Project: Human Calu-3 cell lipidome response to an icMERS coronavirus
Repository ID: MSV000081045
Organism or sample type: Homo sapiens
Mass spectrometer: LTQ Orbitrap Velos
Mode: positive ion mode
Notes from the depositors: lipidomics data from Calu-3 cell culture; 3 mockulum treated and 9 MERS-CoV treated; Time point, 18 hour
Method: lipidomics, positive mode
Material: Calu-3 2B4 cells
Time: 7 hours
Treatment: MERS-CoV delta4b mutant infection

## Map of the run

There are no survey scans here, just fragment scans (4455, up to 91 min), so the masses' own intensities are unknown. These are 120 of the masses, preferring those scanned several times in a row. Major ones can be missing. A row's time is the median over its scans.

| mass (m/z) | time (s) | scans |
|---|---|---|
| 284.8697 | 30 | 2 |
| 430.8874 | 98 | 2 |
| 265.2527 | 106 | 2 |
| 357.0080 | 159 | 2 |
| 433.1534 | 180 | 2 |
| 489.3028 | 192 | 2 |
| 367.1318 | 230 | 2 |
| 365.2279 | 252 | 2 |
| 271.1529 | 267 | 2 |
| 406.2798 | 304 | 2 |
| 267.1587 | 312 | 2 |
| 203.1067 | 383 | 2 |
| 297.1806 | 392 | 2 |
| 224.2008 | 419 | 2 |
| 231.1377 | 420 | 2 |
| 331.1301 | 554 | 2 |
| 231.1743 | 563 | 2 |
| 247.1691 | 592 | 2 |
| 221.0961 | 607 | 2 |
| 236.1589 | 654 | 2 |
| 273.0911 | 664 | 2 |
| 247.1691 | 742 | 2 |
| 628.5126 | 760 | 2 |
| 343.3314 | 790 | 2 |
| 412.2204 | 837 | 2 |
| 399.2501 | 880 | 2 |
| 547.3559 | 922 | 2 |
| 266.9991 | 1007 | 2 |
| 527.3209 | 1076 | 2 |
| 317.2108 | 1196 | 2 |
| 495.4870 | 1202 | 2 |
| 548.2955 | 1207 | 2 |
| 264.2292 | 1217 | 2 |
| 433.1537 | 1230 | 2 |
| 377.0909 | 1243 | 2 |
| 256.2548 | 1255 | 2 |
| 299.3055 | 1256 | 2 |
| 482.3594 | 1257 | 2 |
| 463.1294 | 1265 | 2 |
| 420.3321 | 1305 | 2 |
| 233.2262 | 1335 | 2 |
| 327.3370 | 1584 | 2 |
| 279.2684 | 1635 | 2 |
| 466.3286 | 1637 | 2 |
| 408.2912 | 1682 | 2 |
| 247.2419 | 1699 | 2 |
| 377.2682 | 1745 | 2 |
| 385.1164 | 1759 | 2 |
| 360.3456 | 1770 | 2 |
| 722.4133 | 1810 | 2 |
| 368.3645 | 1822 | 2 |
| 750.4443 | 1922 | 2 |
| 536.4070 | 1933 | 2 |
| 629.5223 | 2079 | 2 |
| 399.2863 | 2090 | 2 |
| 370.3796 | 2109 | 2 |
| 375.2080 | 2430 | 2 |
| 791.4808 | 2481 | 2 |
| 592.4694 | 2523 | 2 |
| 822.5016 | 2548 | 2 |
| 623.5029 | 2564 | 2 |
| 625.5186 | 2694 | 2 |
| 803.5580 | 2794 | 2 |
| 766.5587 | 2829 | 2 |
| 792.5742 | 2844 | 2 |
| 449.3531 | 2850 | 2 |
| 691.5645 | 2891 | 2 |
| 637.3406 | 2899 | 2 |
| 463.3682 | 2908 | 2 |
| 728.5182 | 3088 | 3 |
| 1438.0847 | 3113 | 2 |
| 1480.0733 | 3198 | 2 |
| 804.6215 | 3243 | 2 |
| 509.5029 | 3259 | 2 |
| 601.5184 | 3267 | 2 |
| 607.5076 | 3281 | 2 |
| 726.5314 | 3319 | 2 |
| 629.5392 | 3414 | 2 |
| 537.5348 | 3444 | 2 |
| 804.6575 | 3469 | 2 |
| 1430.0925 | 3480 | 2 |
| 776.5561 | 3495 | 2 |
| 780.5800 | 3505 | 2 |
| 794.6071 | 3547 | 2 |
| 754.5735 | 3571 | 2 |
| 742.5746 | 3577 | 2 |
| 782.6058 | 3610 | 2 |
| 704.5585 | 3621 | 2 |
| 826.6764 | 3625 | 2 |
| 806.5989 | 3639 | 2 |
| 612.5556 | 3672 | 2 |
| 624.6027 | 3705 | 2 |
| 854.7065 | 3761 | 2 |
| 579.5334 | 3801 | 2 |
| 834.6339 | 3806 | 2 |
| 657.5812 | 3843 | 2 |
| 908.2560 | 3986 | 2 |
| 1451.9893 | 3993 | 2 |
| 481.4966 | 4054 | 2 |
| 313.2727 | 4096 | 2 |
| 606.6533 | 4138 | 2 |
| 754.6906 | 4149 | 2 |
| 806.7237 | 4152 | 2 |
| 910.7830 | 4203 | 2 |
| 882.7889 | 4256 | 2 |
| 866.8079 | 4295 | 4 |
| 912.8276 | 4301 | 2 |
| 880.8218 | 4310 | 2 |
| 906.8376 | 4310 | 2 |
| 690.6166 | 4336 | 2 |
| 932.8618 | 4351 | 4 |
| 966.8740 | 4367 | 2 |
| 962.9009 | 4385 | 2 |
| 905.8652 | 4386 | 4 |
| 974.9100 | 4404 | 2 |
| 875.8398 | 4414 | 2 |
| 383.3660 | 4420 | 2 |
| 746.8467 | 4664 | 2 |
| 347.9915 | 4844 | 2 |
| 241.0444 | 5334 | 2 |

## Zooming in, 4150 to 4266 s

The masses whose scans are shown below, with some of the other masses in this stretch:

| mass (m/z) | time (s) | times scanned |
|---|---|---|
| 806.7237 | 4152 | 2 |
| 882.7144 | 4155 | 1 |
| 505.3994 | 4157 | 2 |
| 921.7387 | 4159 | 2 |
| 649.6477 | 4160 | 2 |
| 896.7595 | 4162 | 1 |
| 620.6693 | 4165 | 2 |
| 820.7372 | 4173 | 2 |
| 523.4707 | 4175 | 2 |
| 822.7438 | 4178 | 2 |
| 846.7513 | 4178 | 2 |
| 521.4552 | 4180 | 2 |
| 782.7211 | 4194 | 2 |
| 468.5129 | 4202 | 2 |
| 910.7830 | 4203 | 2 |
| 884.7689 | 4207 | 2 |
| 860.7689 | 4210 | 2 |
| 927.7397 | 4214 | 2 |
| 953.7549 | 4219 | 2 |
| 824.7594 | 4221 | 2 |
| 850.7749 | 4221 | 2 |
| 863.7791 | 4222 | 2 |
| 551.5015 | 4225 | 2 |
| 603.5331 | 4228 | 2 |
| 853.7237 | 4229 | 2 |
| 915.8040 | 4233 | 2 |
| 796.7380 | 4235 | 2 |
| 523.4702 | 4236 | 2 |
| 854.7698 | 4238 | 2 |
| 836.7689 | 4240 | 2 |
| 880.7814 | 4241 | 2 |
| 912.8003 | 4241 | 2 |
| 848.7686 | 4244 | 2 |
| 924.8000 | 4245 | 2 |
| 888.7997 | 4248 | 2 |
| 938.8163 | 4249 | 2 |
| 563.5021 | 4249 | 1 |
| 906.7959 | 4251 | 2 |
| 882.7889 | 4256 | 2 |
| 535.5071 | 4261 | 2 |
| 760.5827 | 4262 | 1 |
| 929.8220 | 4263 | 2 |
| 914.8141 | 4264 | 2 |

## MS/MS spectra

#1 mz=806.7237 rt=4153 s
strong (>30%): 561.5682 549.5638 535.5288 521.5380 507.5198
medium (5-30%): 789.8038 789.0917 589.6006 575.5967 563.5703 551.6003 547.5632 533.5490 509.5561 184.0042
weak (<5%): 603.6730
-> Composition C50H96NO6+; not identified further. This scan alone may not settle the call.

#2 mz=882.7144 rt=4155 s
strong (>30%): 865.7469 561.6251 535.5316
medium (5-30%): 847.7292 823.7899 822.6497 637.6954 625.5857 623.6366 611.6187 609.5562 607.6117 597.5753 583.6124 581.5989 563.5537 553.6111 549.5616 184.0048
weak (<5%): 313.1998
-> Ion formula probably C50H100NNaO7P+. What was isolated is the M+2 isotope of that ion.

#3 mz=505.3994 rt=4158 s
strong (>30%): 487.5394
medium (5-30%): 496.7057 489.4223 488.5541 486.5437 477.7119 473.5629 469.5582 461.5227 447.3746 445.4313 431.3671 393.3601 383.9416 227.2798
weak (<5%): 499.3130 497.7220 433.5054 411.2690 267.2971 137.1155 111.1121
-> Ion formula probably C30H53N2O4+. This scan alone may not settle the call.

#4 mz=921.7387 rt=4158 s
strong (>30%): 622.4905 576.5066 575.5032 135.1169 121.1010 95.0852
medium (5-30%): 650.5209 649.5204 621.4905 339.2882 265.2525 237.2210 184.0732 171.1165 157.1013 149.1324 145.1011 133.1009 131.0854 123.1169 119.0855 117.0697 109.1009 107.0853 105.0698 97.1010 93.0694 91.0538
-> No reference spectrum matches. No confident formula. Small ions: 171.1165 C13H15+, 157.1013 C12H13+, 149.1324 C11H17+, 145.1011 C11H13+, 135.1169 C10H15+, 133.1009 C10H13+, 131.0854 C10H11+, 123.1169 C9H15+, 121.1010 C9H13+, 119.0855 C9H11+, 117.0697 C9H9+, 109.1009 C8H13+, 107.0853 C8H11+, 105.0698 C8H9+, 97.1010 C7H13+, 95.0852 C7H11+, 93.0694 C7H9+, 91.0538 C7H7+. Commonly read as 91.0538 (benzyl or tropylium), though other structures fit.

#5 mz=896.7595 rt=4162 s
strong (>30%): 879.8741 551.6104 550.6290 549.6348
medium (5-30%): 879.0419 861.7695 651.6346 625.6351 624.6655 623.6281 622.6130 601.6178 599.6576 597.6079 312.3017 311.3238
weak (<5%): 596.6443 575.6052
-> Ion formula probably C57H100NO6+. Class: Glycerolipids. What was isolated is the M+2 isotope of that ion.

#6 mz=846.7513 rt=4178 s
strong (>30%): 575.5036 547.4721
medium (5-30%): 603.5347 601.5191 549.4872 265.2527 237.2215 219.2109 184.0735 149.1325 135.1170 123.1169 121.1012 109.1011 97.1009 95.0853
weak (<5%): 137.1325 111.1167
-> Level 3: TG 50:3 | C53H96O6 | [M+NH4]+.
Peaks: m/z 603.5347 C39H71O4+ | m/z 601.5191 C39H69O4+ | m/z 575.5036 C37H67O4+ | m/z 549.4872 C35H65O4+ | m/z 547.4721 C35H63O4+ | m/z 265.2527 C18H33O+ | m/z 237.2215 C16H29O+ | m/z 219.2109 C16H27+ | m/z 149.1325 C11H17+ | m/z 137.1325 C10H17+ | m/z 135.1170 C10H15+ | m/z 123.1169 C9H15+ | m/z 121.1012 C9H13+ | m/z 111.1167 C8H15+ | m/z 109.1011 C8H13+ | m/z 97.1009 C7H13+ | m/z 95.0853 C7H11+

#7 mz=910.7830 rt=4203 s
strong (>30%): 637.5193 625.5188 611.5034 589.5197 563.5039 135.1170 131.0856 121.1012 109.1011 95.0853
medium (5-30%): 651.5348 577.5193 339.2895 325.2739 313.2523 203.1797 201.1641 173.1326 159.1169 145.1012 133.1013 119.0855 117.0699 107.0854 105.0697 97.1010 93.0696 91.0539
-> [M+NH4]+ of TG 55:6, C58H100O6 (rule-based lipid annotation).
Peaks: m/z 651.5348 C43H71O4+ | m/z 637.5193 C42H69O4+ | m/z 625.5188 C41H69O4+ | m/z 611.5034 C40H67O4+ | m/z 589.5197 C38H69O4+ | m/z 577.5193 C37H69O4+ | m/z 563.5039 C36H67O4+ | m/z 339.2895 C21H39O3+ | m/z 325.2739 C20H37O3+ | m/z 313.2523 C22H33O+ | m/z 203.1797 C15H23+ | m/z 201.1641 C15H21+ | m/z 173.1326 C13H17+ | m/z 159.1169 C12H15+ | m/z 145.1012 C11H13+ | m/z 135.1170 C10H15+ | m/z 133.1013 C10H13+ | m/z 131.0856 C10H11+ | m/z 121.1012 C9H13+ | m/z 119.0855 C9H11+ | m/z 117.0699 C9H9+ | m/z 109.1011 C8H13+ | m/z 107.0854 C8H11+ | m/z 105.0697 C8H9+ | m/z 97.1010 C7H13+ | m/z 95.0853 C7H11+ | m/z 93.0696 C7H9+ | m/z 91.0539 C7H7+

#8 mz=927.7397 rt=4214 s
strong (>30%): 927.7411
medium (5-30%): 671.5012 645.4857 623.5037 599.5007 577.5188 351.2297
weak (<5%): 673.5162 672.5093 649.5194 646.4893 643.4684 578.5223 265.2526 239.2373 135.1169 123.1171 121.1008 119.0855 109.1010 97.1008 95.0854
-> Ion formula probably C59H100NaO6+.
Peaks: m/z 927.7411 C59H100NaO6+ precursor | m/z 671.5012 C43H68NaO4+ | m/z 643.4684 C41H64NaO4+ | m/z 623.5037 C41H67O4+ | m/z 351.2297 C22H32NaO2+ | m/z 265.2526 C18H33O+ | m/z 239.2373 C16H31O+ | m/z 135.1169 C10H15+ | m/z 123.1171 C9H15+ | m/z 121.1008 C9H13+ | m/z 119.0855 C9H11+ | m/z 109.1010 C8H13+ | m/z 97.1008 C7H13+ | m/z 95.0854 C7H11+

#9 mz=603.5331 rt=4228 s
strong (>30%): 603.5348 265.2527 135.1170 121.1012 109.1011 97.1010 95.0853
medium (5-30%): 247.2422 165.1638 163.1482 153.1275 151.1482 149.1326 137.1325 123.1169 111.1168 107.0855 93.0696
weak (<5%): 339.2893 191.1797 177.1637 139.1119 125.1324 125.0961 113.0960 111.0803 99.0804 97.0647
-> Composition C39H71O4+; not identified further.
Peaks: m/z 603.5348 C39H71O4+ precursor | m/z 339.2893 C21H39O3+ | m/z 265.2527 C18H33O+ | m/z 247.2422 C18H31+ | m/z 191.1797 C14H23+ | m/z 177.1637 C13H21+ | m/z 165.1638 C12H21+ | m/z 163.1482 C12H19+ | m/z 153.1275 C10H17O+ | m/z 151.1482 C11H19+ | m/z 149.1326 C11H17+ | m/z 139.1119 C9H15O+ | m/z 137.1325 C10H17+ | m/z 135.1170 C10H15+ | m/z 125.1324 C9H17+ | m/z 125.0961 C8H13O+ | m/z 123.1169 C9H15+ | m/z 121.1012 C9H13+ | m/z 113.0960 C7H13O+ | m/z 111.1168 C8H15+ | m/z 111.0803 C7H11O+ | m/z 109.1011 C8H13+ | m/z 107.0855 C8H11+ | m/z 99.0804 C6H11O+ | m/z 97.1010 C7H13+ | m/z 97.0647 C6H9O+ | m/z 95.0853 C7H11+ | m/z 93.0696 C7H9+

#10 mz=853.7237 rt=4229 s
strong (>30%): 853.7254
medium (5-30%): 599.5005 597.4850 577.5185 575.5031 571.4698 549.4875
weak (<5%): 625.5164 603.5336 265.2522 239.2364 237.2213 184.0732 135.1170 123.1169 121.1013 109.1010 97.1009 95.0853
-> Likely formula C53H98O6 ([M+Na]+, ion C53H98NaO6+).
Peaks: m/z 853.7254 C53H98NaO6+ precursor | m/z 625.5164 C39H70NaO4+ | m/z 597.4850 C37H66NaO4+ | m/z 265.2522 C18H33O+ | m/z 239.2364 C16H31O+ | m/z 237.2213 C16H29O+ | m/z 135.1170 C10H15+ | m/z 123.1169 C9H15+ | m/z 121.1013 C9H13+ | m/z 109.1010 C8H13+ | m/z 97.1009 C7H13+ | m/z 95.0853 C7H11+

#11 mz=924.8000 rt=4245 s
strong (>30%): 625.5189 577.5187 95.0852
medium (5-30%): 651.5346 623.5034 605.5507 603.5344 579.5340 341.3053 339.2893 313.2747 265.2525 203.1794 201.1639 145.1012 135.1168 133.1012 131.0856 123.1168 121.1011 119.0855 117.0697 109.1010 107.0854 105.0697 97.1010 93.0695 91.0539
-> triacylglycerol; TG 56:6; C59H102O6; [M+NH4]+.
Peaks: m/z 651.5346 C43H71O4+ | m/z 625.5189 C41H69O4+ | m/z 623.5034 C41H67O4+ | m/z 605.5507 C39H73O4+ | m/z 603.5344 C39H71O4+ | m/z 579.5340 C37H71O4+ | m/z 577.5187 C37H69O4+ | m/z 341.3053 C21H41O3+ | m/z 339.2893 C21H39O3+ | m/z 313.2747 C19H37O3+ | m/z 265.2525 C18H33O+ | m/z 203.1794 C15H23+ | m/z 201.1639 C15H21+ | m/z 145.1012 C11H13+ | m/z 135.1168 C10H15+ | m/z 133.1012 C10H13+ | m/z 131.0856 C10H11+ | m/z 123.1168 C9H15+ | m/z 121.1011 C9H13+ | m/z 119.0855 C9H11+ | m/z 117.0697 C9H9+ | m/z 109.1010 C8H13+ | m/z 107.0854 C8H11+ | m/z 105.0697 C8H9+ | m/z 97.1010 C7H13+ | m/z 95.0852 C7H11+ | m/z 93.0695 C7H9+ | m/z 91.0539 C7H7+

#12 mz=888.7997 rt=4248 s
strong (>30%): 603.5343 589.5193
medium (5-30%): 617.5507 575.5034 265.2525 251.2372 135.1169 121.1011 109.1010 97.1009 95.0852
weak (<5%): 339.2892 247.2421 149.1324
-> Lipid: TG 53:3 (C56H102O6, [M+NH4]+).
Peaks: m/z 617.5507 C40H73O4+ | m/z 603.5343 C39H71O4+ | m/z 589.5193 C38H69O4+ | m/z 575.5034 C37H67O4+ | m/z 339.2892 C21H39O3+ | m/z 265.2525 C18H33O+ | m/z 251.2372 C17H31O+ | m/z 247.2421 C18H31+ | m/z 149.1324 C11H17+ | m/z 135.1169 C10H15+ | m/z 121.1011 C9H13+ | m/z 109.1010 C8H13+ | m/z 97.1009 C7H13+ | m/z 95.0852 C7H11+

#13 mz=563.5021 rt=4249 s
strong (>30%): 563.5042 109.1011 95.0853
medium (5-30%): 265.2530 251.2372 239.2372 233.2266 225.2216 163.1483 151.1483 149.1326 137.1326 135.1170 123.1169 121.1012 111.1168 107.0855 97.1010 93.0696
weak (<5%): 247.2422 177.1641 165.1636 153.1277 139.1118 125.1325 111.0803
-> Composition C36H67O4+; not identified further.
Peaks: m/z 563.5042 C36H67O4+ precursor | m/z 265.2530 C18H33O+ | m/z 251.2372 C17H31O+ | m/z 247.2422 C18H31+ | m/z 239.2372 C16H31O+ | m/z 233.2266 C17H29+ | m/z 225.2216 C15H29O+ | m/z 177.1641 C13H21+ | m/z 165.1636 C12H21+ | m/z 163.1483 C12H19+ | m/z 153.1277 C10H17O+ | m/z 151.1483 C11H19+ | m/z 149.1326 C11H17+ | m/z 139.1118 C9H15O+ | m/z 137.1326 C10H17+ | m/z 135.1170 C10H15+ | m/z 125.1325 C9H17+ | m/z 123.1169 C9H15+ | m/z 121.1012 C9H13+ | m/z 111.1168 C8H15+ | m/z 111.0803 C7H11O+ | m/z 109.1011 C8H13+ | m/z 107.0855 C8H11+ | m/z 97.1010 C7H13+ | m/z 95.0853 C7H11+ | m/z 93.0696 C7H9+

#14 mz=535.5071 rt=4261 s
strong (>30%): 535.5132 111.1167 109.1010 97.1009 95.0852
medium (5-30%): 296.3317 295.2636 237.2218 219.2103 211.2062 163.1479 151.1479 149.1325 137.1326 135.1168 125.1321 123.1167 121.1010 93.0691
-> Ion formula probably C35H67O3+.
Peaks: m/z 535.5132 C35H67O3+ precursor | m/z 295.2636 C19H35O2+ | m/z 237.2218 C16H29O+ | m/z 219.2103 C16H27+ | m/z 211.2062 C14H27O+ | m/z 163.1479 C12H19+ | m/z 151.1479 C11H19+ | m/z 149.1325 C11H17+ | m/z 137.1326 C10H17+ | m/z 135.1168 C10H15+ | m/z 125.1321 C9H17+ | m/z 123.1167 C9H15+ | m/z 121.1010 C9H13+ | m/z 111.1167 C8H15+ | m/z 109.1010 C8H13+ | m/z 97.1009 C7H13+ | m/z 95.0852 C7H11+ | m/z 93.0691 C7H9+

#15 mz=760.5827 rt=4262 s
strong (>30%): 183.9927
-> Composition C42H83NO8P+; not identified further.
Peaks: m/z 183.9927 C7H5O4P+•

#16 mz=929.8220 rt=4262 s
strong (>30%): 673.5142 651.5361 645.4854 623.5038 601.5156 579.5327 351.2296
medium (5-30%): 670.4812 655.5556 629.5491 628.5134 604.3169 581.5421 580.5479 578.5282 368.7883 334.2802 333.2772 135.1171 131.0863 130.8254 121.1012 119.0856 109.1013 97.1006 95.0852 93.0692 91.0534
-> Ion formula probably C58H109N2O6+. Another ion of the same compound would help confirm this.

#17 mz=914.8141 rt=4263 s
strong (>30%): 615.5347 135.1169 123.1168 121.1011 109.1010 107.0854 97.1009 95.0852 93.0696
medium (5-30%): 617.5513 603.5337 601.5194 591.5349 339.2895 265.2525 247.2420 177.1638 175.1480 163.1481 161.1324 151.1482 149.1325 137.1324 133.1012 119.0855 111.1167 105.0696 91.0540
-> Lipid: TG 55:4 (C58H104O6, [M+NH4]+).
Peaks: m/z 617.5513 C40H73O4+ | m/z 615.5347 C40H71O4+ | m/z 603.5337 C39H71O4+ | m/z 601.5194 C39H69O4+ | m/z 591.5349 C38H71O4+ | m/z 339.2895 C21H39O3+ | m/z 265.2525 C18H33O+ | m/z 247.2420 C18H31+ | m/z 177.1638 C13H21+ | m/z 175.1480 C13H19+ | m/z 163.1481 C12H19+ | m/z 161.1324 C12H17+ | m/z 151.1482 C11H19+ | m/z 149.1325 C11H17+ | m/z 137.1324 C10H17+ | m/z 135.1169 C10H15+ | m/z 133.1012 C10H13+ | m/z 123.1168 C9H15+ | m/z 121.1011 C9H13+ | m/z 119.0855 C9H11+ | m/z 111.1167 C8H15+ | m/z 109.1010 C8H13+ | m/z 107.0854 C8H11+ | m/z 105.0696 C8H9+ | m/z 97.1009 C7H13+ | m/z 95.0852 C7H11+ | m/z 93.0696 C7H9+ | m/z 91.0540 C7H7+

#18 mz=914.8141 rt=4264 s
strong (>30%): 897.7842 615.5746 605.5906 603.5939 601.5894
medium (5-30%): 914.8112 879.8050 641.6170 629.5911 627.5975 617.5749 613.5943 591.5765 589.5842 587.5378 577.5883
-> Ion formula probably C58H108NO6+. This scan alone may not settle the call.

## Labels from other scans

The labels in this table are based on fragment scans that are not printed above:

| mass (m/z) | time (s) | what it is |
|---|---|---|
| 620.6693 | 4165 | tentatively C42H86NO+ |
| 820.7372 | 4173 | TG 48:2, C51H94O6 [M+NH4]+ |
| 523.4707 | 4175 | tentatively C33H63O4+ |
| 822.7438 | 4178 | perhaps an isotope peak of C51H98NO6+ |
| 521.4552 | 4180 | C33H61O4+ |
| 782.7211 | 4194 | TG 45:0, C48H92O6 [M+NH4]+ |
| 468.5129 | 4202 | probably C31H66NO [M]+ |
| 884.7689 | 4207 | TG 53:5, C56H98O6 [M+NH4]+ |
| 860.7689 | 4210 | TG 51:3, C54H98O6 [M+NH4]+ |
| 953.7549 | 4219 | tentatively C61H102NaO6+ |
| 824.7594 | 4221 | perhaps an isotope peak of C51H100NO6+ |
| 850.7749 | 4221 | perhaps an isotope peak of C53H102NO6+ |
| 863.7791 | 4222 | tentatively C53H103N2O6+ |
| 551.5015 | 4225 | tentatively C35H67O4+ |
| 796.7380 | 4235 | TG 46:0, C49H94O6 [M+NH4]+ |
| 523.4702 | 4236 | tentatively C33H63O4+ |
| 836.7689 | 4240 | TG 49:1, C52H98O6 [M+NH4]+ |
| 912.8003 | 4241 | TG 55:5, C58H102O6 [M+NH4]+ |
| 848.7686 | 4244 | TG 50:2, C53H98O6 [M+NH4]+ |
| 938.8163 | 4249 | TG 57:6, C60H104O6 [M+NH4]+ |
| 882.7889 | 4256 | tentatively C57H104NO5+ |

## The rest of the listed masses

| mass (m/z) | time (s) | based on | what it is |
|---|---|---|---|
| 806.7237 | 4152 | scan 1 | probably C50H96NO6+ |
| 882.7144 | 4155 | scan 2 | perhaps an isotope peak of C50H100NNaO7P+ |
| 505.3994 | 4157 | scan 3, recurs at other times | tentatively C30H53N2O4+ (perhaps background, or a peak's tail) |
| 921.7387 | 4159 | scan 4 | unknown |
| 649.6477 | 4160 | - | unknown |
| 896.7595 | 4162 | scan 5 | perhaps an isotope peak of C57H100NO6+ |
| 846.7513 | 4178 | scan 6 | TG 50:3, C53H96O6 [M+NH4]+ |
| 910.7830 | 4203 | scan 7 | TG 55:6, C58H100O6 [M+NH4]+ |
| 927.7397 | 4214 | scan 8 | tentatively C59H100NaO6+ |
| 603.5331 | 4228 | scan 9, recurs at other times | C39H71O4+ (perhaps background, or a peak's tail) |
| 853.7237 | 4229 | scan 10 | probably C53H98O6 [M+Na]+ |
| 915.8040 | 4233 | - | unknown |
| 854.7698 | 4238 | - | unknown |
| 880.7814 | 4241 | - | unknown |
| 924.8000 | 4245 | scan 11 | TG 56:6, C59H102O6 [M+NH4]+ |
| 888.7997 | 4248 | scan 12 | TG 53:3, C56H102O6 [M+NH4]+ |
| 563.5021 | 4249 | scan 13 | C36H67O4+ |
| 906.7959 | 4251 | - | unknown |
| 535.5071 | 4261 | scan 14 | tentatively C35H67O3+ |
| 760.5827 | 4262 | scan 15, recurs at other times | C42H83NO8P+ (perhaps background, or a peak's tail) |
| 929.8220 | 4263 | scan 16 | tentatively C58H109N2O6+ |
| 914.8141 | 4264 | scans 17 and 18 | TG 55:4, C58H104O6 [M+NH4]+ |